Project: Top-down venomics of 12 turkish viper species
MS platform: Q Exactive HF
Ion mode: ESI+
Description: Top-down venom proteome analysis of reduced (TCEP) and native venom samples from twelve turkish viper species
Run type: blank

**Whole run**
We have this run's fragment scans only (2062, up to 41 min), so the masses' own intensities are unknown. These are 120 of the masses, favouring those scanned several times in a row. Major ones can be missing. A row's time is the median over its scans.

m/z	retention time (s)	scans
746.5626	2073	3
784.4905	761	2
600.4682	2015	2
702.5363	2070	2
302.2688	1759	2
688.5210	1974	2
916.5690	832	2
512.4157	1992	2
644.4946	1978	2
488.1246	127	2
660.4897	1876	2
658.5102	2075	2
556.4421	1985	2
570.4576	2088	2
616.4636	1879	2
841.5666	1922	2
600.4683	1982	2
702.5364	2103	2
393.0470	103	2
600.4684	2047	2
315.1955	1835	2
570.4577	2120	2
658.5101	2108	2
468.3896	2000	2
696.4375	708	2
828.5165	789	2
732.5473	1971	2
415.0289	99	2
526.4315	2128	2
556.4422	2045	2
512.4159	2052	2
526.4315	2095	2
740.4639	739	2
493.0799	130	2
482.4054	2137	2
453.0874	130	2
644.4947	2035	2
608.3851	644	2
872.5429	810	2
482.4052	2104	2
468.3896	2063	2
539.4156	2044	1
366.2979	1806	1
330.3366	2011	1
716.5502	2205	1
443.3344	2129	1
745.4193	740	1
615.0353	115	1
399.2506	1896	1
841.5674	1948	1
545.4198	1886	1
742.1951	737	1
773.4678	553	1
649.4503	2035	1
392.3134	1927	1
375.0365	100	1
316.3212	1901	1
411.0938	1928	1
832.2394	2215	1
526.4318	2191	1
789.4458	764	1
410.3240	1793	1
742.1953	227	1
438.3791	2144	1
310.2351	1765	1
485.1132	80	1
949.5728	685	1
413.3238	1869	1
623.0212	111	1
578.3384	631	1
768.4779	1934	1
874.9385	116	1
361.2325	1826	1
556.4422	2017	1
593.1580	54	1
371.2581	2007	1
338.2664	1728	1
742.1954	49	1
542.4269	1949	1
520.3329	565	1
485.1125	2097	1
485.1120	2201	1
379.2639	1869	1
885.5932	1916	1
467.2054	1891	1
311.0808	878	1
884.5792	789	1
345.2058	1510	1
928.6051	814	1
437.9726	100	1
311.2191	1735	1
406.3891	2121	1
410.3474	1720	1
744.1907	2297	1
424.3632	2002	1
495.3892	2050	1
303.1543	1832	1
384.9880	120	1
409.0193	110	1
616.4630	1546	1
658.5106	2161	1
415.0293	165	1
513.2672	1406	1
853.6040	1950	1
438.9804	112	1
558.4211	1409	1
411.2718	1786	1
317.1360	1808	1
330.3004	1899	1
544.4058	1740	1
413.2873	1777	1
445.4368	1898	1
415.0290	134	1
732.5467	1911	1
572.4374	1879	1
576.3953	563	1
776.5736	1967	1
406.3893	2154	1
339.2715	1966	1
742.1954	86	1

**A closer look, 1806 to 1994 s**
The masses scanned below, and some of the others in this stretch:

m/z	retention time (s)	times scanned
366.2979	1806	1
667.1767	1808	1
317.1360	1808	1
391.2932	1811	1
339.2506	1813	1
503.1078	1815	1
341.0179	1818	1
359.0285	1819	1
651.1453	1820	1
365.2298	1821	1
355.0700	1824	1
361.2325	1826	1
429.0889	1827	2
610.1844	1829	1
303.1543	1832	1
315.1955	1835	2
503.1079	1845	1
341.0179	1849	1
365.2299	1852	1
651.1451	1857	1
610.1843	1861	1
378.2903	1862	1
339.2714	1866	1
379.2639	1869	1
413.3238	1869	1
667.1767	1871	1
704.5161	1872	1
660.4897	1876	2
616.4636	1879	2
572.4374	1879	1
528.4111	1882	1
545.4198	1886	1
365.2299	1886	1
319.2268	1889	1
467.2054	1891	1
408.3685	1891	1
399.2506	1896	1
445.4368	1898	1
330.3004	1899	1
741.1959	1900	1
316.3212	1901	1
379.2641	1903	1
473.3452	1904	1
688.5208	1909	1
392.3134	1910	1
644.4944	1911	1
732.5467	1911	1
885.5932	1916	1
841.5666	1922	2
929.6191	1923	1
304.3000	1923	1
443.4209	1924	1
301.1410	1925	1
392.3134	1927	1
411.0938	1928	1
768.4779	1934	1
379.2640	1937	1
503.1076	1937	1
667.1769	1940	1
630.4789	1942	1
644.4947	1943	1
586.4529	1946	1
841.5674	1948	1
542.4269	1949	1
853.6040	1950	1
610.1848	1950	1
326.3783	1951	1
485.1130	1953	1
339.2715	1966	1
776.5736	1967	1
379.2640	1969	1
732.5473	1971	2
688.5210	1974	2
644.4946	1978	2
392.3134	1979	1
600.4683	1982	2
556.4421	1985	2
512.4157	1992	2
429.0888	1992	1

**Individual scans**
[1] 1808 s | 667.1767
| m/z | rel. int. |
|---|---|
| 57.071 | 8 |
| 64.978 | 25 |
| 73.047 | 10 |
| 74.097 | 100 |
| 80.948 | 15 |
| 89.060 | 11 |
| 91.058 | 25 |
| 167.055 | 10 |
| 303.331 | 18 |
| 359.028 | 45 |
No confident match or formula.

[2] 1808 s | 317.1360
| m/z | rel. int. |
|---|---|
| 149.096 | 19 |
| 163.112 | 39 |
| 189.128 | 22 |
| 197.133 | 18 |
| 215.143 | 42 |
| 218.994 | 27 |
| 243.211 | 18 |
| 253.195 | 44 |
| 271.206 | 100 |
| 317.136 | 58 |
Best ion formula, uncertain: C16H22NaO5+.

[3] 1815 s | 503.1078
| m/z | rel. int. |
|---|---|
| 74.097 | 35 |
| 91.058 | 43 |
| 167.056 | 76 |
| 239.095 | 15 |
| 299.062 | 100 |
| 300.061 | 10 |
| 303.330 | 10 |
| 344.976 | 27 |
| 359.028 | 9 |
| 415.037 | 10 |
Reads as siloxane background ion. Confidence 0.95.

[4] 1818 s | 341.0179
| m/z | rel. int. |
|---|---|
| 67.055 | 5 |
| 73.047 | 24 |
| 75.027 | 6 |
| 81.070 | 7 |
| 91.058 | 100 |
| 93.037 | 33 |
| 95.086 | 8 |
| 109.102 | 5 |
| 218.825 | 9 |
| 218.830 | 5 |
Formula candidates: C14H14ClN2O2S2+, score 0.20.

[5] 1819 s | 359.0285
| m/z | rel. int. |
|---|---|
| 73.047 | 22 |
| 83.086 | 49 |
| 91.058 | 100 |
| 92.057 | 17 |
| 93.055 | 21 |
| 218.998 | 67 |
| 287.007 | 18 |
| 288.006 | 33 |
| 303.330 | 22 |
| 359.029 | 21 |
Unknown.

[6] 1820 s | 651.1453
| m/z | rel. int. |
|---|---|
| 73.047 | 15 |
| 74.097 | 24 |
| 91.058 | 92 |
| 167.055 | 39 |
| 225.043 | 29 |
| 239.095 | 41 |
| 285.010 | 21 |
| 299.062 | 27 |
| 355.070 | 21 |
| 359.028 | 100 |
Reads as siloxane background ion. Confidence 0.95.

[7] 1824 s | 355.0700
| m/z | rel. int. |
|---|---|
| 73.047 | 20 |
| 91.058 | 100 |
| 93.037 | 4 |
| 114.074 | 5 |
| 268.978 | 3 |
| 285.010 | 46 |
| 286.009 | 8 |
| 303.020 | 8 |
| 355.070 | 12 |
Reads as siloxane background ion. Confidence 0.95.

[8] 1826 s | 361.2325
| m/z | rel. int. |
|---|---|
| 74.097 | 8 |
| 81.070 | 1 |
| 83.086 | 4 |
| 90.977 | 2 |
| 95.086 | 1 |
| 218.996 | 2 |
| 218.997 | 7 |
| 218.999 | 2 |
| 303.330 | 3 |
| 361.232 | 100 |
No annotation.

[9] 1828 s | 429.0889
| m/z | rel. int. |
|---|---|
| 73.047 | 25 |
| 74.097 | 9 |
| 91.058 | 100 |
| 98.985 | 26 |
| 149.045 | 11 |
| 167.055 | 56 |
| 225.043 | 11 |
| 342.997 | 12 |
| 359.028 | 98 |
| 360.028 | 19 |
Reads as siloxane background ion. Confidence 0.95.

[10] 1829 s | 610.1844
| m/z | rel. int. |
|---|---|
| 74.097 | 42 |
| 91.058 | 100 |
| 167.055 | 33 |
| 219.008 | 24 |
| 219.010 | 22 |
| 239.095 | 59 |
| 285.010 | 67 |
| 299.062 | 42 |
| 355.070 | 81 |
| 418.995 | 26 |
Reads as siloxane background ion. Confidence 0.95.

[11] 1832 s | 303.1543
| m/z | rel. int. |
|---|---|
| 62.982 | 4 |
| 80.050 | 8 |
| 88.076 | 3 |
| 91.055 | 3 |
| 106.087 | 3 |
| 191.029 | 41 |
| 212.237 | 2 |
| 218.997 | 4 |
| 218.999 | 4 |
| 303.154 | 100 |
Unassigned.

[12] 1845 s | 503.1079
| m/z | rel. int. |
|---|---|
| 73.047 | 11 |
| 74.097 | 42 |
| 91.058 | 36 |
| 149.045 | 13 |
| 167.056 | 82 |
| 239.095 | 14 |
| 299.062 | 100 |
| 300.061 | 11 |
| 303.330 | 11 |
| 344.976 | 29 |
Reads as siloxane background ion. Confidence 0.95.

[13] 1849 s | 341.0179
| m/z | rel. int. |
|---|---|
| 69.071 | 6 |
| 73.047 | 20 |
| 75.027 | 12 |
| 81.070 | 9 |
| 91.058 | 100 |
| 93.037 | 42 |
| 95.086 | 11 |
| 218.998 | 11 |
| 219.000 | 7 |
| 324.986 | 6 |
Formula candidates: C14H14ClN2O2S2+, score 0.41.

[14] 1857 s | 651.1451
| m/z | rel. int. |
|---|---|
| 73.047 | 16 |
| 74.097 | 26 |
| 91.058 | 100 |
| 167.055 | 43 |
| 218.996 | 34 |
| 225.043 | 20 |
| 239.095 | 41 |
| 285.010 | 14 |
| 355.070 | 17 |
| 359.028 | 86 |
Reads as siloxane background ion. Confidence 0.95.

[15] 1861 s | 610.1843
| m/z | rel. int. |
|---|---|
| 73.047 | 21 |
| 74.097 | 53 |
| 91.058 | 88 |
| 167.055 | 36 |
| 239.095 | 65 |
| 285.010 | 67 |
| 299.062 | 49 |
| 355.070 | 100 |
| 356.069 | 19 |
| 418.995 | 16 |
Reads as siloxane background ion. Confidence 0.95.

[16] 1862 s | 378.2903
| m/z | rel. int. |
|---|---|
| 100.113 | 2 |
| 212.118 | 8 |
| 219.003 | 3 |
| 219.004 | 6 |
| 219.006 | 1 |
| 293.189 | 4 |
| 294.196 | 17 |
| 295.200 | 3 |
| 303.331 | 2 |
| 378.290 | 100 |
Best ion formula, uncertain: C25H36N3+. Confidence 0.57.
Peaks:
- m/z 100.113 C6H14N+
- m/z 212.118 C13H14N3+ (C12H22 lost)
- m/z 293.189 C19H23N3+•
- m/z 294.196 C19H24N3+ (C6H12 lost)
- m/z 378.290 C25H36N3+ (precursor)

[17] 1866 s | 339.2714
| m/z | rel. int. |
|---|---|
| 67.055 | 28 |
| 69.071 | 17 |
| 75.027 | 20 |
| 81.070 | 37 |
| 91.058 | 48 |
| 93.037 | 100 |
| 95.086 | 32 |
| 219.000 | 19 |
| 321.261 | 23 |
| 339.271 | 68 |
Losses from the precursor: H2O to 321.261. Formula candidates: C21H39OS+, score 0.89. If C21H39OS+: peaks explained: 321.261 C21H37S+, 95.086 C7H11+, 93.037 C3H9OS+, 91.058 C4H11S+, 81.070 C6H9+, 75.027 C3H7S+, 69.071 C5H9+, 67.055 C5H7+.

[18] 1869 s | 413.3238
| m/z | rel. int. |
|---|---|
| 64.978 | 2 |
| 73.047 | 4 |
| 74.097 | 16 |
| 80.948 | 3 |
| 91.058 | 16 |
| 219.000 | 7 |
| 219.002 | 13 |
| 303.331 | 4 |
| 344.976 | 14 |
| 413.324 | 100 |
No annotation.

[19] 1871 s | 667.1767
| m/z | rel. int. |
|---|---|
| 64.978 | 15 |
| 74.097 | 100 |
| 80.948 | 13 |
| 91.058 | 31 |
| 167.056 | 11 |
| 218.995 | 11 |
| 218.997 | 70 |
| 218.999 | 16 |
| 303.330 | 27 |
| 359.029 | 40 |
No confident match or formula.

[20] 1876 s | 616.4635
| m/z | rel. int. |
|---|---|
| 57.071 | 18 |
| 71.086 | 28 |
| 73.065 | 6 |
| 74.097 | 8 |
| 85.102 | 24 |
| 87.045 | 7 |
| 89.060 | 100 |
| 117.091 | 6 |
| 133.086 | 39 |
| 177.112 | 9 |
Ion formula C30H66NO11+; adduct and structure open. Confidence 0.99.
Peaks:
- m/z 57.071 C4H9+
- m/z 71.086 C5H11+
- m/z 73.065 C4H9O+
- m/z 85.102 C6H13+
- m/z 87.045 C4H7O2+
- m/z 89.060 C4H9O2+
- m/z 117.091 C6H13O2+
- m/z 133.086 C6H13O3+
- m/z 177.112 C8H17O4+

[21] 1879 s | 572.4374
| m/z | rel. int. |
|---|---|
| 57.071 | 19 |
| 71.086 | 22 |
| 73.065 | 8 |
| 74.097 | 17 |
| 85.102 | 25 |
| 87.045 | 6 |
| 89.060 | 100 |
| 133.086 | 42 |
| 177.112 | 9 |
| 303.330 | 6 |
Ion formula C28H62NO10+; adduct and structure open. Confidence 1.00.
Peaks:
- m/z 57.071 C4H9+
- m/z 71.086 C5H11+
- m/z 73.065 C4H9O+
- m/z 85.102 C6H13+
- m/z 87.045 C4H7O2+
- m/z 89.060 C4H9O2+
- m/z 133.086 C6H13O3+
- m/z 177.112 C8H17O4+

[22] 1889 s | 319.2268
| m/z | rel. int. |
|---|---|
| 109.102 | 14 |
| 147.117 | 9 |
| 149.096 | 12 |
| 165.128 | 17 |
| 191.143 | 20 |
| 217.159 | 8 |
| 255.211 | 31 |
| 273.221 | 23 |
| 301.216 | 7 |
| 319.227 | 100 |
Likely formula C20H30O3 ([M+H]+, ion C20H31O3+). Confidence 0.92.
Peaks:
- m/z 109.102 C8H13+
- m/z 147.117 C11H15+ (C9H16O3 lost)
- m/z 149.096 C10H13O+ (C10H18O2 lost)
- m/z 165.128 C11H17O+ (C9H14O2 lost)
- m/z 191.143 C13H19O+ (C7H12O2 lost)
- m/z 217.159 C15H21O+ (C5H10O2 lost)
- m/z 255.211 C19H27+ (CH2O2 + H2O lost)
- m/z 273.221 C19H29O+ (CH2O2 lost)
- m/z 301.216 C20H29O2+ (H2O lost)
- m/z 319.227 C20H31O3+ (precursor)

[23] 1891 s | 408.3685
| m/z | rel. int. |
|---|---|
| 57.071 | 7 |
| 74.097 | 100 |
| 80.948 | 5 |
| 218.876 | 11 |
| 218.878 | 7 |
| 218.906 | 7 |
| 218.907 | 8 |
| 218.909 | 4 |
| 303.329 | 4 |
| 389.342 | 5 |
No annotation.

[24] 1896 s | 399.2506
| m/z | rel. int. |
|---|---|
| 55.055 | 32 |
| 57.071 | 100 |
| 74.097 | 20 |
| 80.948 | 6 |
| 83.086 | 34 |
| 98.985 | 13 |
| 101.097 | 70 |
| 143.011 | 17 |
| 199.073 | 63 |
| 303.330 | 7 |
Neutral formula C18H39O7P ([M+H]+); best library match Tri(butoxyethyl)phosphate, SMILES CCCCOCCOP(=O)(OCCOCCCC)OCCOCCCC.
Peaks:
- m/z 55.055 C4H7+
- m/z 57.071 C4H9+
- m/z 83.086 C6H11+
- m/z 98.985 H4O4P+
- m/z 101.097 C6H13O+
- m/z 143.011 C2H8O5P+
- m/z 199.073 C6H16O5P+

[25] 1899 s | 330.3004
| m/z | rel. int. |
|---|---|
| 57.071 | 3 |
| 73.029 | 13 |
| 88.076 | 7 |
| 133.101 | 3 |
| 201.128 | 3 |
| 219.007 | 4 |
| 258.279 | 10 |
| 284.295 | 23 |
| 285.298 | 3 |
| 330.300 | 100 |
Ion formula C19H40NO3+; adduct and structure open. Confidence 0.97.
Peaks:
- m/z 57.071 C4H9+
- m/z 73.029 C3H5O2+
- m/z 88.076 C4H10NO+
- m/z 133.101 C10H13+
- m/z 258.279 C16H36NO+ (C3H4O2 lost)
- m/z 284.295 C18H38NO+ (CH2O2 lost)
- m/z 330.300 C19H40NO3+ (precursor)

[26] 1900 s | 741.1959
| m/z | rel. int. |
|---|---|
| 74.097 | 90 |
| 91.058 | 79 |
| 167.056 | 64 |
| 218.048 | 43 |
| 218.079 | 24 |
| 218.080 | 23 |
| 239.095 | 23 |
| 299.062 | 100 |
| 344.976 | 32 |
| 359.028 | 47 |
Reads as siloxane background ion. Confidence 0.95.

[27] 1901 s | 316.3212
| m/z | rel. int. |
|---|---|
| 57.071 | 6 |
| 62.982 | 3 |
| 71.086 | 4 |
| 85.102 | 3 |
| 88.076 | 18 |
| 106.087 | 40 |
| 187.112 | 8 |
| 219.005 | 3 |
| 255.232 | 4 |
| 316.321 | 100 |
Ion formula C19H42NO2+; adduct and structure open. Confidence 1.00.
Peaks:
- m/z 57.071 C4H9+
- m/z 71.086 C5H11+
- m/z 85.102 C6H13+
- m/z 316.321 C19H42NO2+ (precursor)

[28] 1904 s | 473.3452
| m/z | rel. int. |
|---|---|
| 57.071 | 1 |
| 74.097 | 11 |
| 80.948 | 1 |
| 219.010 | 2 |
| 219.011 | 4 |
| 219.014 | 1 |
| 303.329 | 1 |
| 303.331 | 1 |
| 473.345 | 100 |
No confident match or formula.

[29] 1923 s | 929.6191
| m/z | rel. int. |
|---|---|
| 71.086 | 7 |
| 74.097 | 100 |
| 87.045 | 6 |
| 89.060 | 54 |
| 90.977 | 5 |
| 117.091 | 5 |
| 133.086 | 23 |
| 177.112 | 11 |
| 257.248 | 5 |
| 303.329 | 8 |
Unknown.

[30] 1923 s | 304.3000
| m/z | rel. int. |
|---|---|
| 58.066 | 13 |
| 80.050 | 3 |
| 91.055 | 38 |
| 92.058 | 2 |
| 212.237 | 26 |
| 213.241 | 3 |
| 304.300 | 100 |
Benzododecinium, CCCCCCCCCCCC[N+](C)(C)Cc1ccccc1 or a close isomer (C21H38N, [M]+). Confidence 0.95. Likely class: Benzene and substituted derivatives.
Peaks:
- m/z 58.066 C3H8N+
- m/z 80.050 C5H6N+
- m/z 91.055 C7H7+
- m/z 212.237 C14H30N+ (C7H8 lost)
- m/z 304.300 C21H38N+ (precursor)

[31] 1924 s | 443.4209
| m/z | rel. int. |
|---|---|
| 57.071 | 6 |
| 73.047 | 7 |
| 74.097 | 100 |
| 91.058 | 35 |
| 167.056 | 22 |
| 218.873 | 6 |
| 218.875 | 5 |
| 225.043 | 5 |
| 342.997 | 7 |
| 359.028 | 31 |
No annotation.

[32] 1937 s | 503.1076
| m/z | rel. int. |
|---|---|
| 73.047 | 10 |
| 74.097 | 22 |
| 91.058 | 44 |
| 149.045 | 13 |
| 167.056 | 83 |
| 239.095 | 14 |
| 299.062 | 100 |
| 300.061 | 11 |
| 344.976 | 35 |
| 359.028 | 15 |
Reads as siloxane background ion. Confidence 0.95.

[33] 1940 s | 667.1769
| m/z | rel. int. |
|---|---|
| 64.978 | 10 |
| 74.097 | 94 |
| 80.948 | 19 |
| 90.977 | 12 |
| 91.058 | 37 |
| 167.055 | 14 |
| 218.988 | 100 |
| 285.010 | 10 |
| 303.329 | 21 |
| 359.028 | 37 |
No confident match or formula.

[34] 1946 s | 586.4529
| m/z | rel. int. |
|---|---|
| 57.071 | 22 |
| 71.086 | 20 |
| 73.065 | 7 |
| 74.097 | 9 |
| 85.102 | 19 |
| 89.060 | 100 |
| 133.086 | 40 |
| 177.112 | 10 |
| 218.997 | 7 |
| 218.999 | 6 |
Ion formula C29H64NO10+; adduct and structure open. Confidence 1.00. Likely class: Organooxygen compounds.
Peaks:
- m/z 57.071 C4H9+
- m/z 71.086 C5H11+
- m/z 73.065 C4H9O+
- m/z 85.102 C6H13+
- m/z 89.060 C4H9O2+
- m/z 133.086 C6H13O3+
- m/z 177.112 C8H17O4+

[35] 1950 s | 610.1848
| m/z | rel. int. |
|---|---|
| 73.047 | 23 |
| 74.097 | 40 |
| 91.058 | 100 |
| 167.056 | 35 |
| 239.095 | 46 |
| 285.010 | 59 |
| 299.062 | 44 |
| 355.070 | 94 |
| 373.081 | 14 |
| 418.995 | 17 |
Reads as siloxane background ion. Confidence 0.95.

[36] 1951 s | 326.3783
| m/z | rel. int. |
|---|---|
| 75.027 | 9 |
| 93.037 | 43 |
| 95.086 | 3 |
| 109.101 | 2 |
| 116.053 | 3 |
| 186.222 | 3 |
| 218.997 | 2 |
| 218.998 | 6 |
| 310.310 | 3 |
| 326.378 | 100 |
Best ion formula, uncertain: C22H48N+.

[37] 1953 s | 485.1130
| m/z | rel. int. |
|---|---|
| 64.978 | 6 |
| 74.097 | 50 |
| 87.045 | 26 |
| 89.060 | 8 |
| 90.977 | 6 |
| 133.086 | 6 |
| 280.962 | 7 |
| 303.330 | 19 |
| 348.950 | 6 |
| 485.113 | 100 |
No confident match or formula.

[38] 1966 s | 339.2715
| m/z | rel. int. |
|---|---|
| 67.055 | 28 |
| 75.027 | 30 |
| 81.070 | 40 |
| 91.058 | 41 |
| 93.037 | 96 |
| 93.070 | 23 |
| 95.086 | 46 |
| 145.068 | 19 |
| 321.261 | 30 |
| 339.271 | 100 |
The ion is best explained as C21H39OS+.
Peaks:
- m/z 67.055 C5H7+
- m/z 75.027 C3H7S+
- m/z 81.070 C6H9+
- m/z 91.058 C4H11S+
- m/z 93.037 C3H9OS+
- m/z 93.070 C7H9+
- m/z 95.086 C7H11+
- m/z 145.068 C7H13OS+ (C14H26 lost)
- m/z 321.261 C21H37S+ (H2O lost)
- m/z 339.271 C21H39OS+ (precursor)

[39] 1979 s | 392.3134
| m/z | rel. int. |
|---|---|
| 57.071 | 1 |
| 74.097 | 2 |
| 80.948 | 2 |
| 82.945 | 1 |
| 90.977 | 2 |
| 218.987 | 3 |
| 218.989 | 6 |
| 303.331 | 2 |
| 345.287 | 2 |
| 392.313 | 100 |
No annotation.

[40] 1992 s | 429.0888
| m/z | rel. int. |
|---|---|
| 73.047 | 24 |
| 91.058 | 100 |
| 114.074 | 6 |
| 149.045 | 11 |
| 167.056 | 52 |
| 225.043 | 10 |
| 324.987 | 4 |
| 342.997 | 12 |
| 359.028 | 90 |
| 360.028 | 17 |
Reads as siloxane background ion. Confidence 0.95.

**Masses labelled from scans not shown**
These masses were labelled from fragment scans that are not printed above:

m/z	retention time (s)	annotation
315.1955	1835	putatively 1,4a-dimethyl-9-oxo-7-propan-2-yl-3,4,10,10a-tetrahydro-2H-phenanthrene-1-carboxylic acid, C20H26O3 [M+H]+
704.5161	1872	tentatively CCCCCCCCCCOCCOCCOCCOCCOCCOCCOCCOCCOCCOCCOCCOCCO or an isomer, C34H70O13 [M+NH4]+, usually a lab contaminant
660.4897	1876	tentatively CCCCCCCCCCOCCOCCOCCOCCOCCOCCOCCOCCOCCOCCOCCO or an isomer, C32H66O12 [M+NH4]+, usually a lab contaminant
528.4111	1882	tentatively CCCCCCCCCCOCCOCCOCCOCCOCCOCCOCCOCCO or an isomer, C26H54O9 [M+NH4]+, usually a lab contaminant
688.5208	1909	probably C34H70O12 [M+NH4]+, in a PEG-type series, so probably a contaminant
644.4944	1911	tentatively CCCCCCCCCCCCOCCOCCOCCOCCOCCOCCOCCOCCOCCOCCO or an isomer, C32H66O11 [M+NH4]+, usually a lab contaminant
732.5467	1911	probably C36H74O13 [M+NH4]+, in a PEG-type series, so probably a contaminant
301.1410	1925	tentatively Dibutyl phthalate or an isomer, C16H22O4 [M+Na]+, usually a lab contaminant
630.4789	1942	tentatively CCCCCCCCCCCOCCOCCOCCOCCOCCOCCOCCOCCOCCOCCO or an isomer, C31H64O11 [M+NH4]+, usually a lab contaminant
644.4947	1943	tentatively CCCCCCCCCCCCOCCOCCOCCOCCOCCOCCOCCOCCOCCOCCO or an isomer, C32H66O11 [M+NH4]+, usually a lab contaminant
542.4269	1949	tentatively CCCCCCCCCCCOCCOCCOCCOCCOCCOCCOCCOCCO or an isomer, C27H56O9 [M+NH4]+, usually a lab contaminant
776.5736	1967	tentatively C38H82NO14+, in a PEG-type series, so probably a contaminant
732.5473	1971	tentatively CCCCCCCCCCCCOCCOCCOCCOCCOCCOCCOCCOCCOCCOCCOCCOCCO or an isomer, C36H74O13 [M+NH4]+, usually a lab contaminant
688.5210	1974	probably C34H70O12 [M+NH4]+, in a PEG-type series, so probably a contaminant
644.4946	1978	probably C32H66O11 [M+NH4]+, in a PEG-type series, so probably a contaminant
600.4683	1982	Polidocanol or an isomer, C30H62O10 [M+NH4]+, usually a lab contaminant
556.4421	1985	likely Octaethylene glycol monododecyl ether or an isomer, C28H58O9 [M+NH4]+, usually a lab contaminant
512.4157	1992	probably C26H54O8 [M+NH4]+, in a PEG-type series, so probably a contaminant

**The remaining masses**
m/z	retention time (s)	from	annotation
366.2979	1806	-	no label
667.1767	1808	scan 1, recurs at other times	no label (perhaps background, or a peak's tail)
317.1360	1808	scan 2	tentatively C16H22NaO5+
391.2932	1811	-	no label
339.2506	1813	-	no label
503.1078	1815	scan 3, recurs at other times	probably a siloxane background ion (perhaps background, or a peak's tail)
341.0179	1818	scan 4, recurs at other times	no label (perhaps background, or a peak's tail)
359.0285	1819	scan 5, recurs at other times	no label (perhaps background, or a peak's tail)
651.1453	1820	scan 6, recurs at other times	probably a siloxane background ion (perhaps background, or a peak's tail)
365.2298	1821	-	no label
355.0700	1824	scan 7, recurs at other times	probably a siloxane background ion (perhaps background, or a peak's tail)
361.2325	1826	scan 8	no label
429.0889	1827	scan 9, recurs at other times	probably a siloxane background ion (perhaps background, or a peak's tail)
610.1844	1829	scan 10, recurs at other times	probably a siloxane background ion (perhaps background, or a peak's tail)
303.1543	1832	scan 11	no label
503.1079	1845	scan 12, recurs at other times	probably a siloxane background ion (perhaps background, or a peak's tail)
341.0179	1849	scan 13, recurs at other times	no label (perhaps background, or a peak's tail)
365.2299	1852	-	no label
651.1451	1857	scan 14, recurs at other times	probably a siloxane background ion (perhaps background, or a peak's tail)
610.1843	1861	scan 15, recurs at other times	probably a siloxane background ion (perhaps background, or a peak's tail)
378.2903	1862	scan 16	tentatively C25H36N3+
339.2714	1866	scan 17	no label
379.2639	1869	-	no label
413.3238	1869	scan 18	no label
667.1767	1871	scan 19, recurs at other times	no label (perhaps background, or a peak's tail)
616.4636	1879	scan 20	C30H66NO11+, in a PEG-type series, so probably a contaminant
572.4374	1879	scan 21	C28H62NO10+, in a PEG-type series, so probably a contaminant
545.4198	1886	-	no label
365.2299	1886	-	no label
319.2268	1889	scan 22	probably C20H30O3 [M+H]+
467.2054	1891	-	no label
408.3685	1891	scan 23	no label
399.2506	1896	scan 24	putatively Tri(butoxyethyl)phosphate, C18H39O7P [M+H]+, usually a lab contaminant
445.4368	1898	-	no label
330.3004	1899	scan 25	C19H40NO3+
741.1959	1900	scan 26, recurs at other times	probably a siloxane background ion (perhaps background, or a peak's tail)
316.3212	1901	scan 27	C19H42NO2+
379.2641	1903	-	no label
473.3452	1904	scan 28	no label
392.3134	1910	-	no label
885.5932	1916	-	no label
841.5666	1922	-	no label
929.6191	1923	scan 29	no label
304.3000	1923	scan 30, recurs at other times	Benzododecinium or an isomer, C21H38N [M]+, usually a lab contaminant (perhaps background, or a peak's tail)
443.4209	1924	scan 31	no label
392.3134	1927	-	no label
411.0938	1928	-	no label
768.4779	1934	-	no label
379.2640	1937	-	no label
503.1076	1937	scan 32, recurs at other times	probably a siloxane background ion (perhaps background, or a peak's tail)
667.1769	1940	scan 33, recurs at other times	no label (perhaps background, or a peak's tail)
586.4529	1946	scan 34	C29H64NO10+
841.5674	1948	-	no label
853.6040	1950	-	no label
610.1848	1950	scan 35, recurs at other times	probably a siloxane background ion (perhaps background, or a peak's tail)
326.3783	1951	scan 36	tentatively C22H48N+
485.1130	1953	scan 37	no label
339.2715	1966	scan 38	C21H39OS+
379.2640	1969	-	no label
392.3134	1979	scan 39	no label
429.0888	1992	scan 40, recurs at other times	probably a siloxane background ion (perhaps background, or a peak's tail)